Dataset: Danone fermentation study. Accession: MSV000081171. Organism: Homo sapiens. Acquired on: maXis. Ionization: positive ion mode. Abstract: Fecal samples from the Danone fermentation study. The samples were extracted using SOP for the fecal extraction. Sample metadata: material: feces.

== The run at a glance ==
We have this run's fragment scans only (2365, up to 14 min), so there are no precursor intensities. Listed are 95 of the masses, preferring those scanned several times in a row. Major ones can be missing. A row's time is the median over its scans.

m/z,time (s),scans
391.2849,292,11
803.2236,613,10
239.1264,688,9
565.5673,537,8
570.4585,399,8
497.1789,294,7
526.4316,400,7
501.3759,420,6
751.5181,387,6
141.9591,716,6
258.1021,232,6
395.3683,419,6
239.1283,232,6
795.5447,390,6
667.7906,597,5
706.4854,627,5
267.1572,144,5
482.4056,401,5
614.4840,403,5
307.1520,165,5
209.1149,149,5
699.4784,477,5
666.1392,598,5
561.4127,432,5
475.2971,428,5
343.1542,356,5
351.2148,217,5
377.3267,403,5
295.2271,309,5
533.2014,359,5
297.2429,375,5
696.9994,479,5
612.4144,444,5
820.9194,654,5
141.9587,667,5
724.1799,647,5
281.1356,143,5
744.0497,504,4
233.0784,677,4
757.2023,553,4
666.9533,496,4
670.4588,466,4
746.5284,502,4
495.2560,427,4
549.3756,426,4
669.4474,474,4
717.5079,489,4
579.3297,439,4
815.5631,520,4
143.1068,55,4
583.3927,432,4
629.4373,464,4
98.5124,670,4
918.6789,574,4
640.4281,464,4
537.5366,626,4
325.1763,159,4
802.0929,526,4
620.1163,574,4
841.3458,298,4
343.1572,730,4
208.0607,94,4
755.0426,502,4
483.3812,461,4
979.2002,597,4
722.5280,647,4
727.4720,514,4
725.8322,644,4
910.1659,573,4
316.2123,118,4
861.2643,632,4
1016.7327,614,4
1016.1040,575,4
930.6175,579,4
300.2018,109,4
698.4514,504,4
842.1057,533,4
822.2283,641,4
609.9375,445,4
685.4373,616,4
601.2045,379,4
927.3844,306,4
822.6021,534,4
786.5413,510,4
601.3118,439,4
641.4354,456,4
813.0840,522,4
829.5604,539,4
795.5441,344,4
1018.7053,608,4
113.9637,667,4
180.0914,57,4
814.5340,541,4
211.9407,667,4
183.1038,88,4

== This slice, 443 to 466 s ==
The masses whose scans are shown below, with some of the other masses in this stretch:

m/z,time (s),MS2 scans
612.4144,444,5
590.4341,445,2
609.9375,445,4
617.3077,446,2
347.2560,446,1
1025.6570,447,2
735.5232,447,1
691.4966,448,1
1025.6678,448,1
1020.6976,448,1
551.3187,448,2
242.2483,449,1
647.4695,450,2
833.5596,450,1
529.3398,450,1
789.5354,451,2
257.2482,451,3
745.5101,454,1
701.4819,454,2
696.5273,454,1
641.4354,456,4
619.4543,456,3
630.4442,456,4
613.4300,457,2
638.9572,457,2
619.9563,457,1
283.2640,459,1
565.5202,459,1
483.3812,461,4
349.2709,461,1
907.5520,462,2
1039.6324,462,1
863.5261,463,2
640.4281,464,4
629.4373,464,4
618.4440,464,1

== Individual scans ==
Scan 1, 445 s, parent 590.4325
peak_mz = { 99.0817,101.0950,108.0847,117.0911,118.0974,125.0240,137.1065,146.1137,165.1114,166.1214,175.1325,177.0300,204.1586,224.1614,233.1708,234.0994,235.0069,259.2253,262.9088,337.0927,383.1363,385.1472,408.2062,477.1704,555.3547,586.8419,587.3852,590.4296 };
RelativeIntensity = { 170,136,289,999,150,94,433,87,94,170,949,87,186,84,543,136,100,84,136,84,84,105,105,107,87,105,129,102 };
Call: Fragments with one fitting formula: 125.0240 C6H5O3+, 118.0974 C4H12N3O+.

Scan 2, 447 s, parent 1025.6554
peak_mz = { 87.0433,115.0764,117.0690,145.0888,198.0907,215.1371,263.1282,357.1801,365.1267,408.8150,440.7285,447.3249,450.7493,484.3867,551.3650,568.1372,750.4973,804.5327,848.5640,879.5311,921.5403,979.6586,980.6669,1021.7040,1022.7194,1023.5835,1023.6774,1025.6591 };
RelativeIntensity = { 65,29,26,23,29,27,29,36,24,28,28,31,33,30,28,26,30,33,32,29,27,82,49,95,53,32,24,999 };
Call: Fragments with one fitting formula: 115.0764 C6H11O2+.

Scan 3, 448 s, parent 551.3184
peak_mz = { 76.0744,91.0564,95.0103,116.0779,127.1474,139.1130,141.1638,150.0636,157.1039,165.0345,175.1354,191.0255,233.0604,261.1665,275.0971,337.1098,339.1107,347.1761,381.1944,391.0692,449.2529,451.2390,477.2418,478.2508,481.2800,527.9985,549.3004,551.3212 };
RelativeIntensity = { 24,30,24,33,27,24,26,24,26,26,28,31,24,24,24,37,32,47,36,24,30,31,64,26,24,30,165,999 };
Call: Tentative composition C28H48NaO9+. This ion alone may not settle the call.

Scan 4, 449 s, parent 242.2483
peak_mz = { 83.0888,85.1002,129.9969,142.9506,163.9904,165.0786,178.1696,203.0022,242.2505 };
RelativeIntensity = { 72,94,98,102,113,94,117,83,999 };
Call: Tentative composition C15H32NO+. A better scan would help confirm this.

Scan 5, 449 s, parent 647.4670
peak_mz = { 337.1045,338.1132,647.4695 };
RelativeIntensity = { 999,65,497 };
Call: Candidate ion formulas, none certain: C34H67N2O7S+ 0.10.

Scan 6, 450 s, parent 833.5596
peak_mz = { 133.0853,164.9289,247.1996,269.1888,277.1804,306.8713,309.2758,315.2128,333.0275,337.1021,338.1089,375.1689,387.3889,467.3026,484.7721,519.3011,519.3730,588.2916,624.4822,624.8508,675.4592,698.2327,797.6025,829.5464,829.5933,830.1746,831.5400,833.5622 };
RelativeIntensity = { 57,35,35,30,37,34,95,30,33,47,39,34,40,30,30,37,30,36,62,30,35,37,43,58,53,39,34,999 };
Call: Tentative composition C42H82NaO14+. This ion alone may not settle the call.

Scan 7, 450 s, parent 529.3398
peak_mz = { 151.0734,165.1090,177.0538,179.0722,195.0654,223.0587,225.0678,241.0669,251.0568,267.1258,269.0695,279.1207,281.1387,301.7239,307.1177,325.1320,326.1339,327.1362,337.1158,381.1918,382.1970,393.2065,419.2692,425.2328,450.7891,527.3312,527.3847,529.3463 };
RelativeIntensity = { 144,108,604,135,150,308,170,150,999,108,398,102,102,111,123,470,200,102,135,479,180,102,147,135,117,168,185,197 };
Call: Tentative composition C28H49O9+. A better scan would help confirm this.

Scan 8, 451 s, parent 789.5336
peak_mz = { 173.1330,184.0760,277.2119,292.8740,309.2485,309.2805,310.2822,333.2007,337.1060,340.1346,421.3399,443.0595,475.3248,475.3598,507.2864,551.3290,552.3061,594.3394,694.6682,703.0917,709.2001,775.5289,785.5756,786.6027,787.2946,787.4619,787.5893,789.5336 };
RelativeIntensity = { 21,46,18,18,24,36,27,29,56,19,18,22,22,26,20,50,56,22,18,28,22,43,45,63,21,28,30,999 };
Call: Fragments with one fitting formula: 173.1330 C13H17+.

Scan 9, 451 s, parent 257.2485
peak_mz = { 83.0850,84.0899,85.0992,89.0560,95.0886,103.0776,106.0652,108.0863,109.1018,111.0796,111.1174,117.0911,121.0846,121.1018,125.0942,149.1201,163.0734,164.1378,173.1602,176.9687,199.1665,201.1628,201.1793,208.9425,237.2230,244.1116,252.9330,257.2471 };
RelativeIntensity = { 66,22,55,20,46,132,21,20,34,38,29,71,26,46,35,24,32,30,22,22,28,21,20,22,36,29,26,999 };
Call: Ion formula C16H33O2+; adduct and structure open.

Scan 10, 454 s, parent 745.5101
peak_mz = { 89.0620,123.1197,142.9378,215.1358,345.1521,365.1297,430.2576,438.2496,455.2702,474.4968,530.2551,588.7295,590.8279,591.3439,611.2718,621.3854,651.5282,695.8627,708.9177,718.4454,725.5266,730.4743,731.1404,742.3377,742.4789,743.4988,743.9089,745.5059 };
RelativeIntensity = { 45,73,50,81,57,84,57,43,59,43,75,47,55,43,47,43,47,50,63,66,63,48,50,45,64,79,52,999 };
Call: Tentative composition C38H74NaO12+. A better scan would help confirm this.

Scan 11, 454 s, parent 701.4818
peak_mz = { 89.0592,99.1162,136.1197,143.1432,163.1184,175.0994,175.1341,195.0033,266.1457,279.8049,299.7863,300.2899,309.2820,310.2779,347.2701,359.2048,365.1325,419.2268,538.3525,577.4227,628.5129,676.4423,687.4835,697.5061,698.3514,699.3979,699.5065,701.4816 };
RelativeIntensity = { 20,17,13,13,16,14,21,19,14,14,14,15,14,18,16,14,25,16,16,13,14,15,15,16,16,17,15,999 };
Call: Tentative composition C36H70NaO11+. A better scan would help confirm this.

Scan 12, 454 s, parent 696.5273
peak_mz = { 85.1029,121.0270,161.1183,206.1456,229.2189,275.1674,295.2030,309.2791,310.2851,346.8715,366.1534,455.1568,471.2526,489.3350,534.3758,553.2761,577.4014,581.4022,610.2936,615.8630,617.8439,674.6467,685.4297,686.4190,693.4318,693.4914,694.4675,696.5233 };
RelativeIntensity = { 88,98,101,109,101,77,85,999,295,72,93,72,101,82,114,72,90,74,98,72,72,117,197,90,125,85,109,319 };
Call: Ion C36H74NO11+, likely [M+NH4]+ of C36H70O11; structure open. A better scan would help confirm this.
Peaks:
161.1183: C8H17O3+
309.2791: C20H37O2+
696.5233: C36H74NO11+ (precursor)
Possible structures for C36H70O11 [M+NH4]+ (probability):
CCCCCCCCC=CCCCCCCCC(=O)OCCOCCOCCOCCOCCOCCOCCOCCOCCO 0.48
other 0.52

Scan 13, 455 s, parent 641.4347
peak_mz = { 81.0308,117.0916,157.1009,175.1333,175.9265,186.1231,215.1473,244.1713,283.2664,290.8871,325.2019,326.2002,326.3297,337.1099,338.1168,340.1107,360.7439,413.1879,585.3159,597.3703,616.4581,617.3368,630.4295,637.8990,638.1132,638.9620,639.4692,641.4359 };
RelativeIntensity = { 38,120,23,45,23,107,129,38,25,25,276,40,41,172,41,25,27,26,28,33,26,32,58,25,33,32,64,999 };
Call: Fragments with one fitting formula: 157.1009 C12H13+, 117.0916 C6H13O2+.

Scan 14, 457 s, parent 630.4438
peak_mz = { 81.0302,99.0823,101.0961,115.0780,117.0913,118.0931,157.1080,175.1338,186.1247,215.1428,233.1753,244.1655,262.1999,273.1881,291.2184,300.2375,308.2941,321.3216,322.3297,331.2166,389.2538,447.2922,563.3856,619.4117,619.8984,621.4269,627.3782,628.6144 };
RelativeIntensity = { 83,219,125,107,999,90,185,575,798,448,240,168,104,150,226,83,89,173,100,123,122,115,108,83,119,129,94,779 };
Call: Fragments with one fitting formula: 157.1080 C6H13N4O+, 117.0913 C6H13O2+.

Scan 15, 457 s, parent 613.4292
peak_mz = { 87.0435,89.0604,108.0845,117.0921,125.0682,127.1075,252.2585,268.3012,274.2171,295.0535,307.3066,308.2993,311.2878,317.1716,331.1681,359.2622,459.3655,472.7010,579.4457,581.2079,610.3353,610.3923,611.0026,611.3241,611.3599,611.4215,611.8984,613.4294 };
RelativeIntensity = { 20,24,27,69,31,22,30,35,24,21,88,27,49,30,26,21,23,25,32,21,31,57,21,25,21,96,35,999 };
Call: Ion formula C32H62NaO9+; adduct and structure open. This ion alone may not settle the call.

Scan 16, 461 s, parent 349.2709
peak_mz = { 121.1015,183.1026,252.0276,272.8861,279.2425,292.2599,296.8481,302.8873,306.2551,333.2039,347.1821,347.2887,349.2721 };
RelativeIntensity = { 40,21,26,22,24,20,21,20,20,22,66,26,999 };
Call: Tentative composition C20H38NaO3+. This ion alone may not settle the call.

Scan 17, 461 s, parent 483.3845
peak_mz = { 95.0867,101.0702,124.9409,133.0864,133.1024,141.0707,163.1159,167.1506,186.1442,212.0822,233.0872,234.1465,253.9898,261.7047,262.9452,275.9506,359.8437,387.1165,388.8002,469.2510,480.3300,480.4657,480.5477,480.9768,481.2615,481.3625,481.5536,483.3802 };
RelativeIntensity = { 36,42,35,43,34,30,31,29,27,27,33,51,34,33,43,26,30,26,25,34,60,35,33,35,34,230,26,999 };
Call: Tentative composition C30H52NaO3+. A better scan would help confirm this.

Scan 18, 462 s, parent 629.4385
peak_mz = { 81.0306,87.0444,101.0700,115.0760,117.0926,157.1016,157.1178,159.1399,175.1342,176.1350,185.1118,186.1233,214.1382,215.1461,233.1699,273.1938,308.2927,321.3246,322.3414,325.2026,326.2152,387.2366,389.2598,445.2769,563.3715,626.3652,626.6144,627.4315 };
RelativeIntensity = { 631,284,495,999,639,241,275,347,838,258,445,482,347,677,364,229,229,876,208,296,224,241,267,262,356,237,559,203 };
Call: Fragments with one fitting formula: 157.1016 C12H13+, 115.0760 C6H11O2+, 87.0444 C4H7O2+.

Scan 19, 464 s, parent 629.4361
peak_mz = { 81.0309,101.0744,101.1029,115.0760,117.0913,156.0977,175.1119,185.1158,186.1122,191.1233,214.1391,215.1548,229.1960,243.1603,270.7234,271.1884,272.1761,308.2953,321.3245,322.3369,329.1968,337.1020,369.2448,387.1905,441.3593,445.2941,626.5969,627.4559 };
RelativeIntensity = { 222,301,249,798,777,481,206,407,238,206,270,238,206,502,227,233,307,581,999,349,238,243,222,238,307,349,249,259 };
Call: Fragments with one fitting formula: 117.0913 C6H13O2+, 115.0760 C6H11O2+.

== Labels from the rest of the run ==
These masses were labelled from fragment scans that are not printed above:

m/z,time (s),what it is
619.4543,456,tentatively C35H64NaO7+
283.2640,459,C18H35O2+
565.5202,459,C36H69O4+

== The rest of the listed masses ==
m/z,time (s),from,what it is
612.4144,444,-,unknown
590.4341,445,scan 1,unknown
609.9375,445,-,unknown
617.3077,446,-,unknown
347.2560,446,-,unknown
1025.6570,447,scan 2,unknown
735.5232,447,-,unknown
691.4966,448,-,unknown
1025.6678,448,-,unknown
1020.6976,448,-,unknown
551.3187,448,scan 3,tentatively C28H48NaO9+
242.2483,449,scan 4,tentatively C15H32NO+
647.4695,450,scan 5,unknown
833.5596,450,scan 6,tentatively C42H82NaO14+
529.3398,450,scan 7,tentatively C28H49O9+
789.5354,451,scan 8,unknown
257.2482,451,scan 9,probably C16H33O2+
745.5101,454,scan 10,tentatively C38H74NaO12+
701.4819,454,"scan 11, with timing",probably [M+Na]+ of the molecule that gives 696.5273 (C36H70O11)
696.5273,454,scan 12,probably C36H70O11 [M+NH4]+
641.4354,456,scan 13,unknown
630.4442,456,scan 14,unknown
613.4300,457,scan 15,probably C32H62NaO9+
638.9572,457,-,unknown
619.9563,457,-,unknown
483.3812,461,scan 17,tentatively C30H52NaO3+
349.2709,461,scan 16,tentatively C20H38NaO3+
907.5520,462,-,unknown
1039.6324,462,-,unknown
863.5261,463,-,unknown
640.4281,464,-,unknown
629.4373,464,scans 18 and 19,unknown
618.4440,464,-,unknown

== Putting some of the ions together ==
- At 454 s, 2 masses probably come from one molecule, C36H70O11: 696.5273 [M+NH4]+ and 701.4819 [M+Na]+.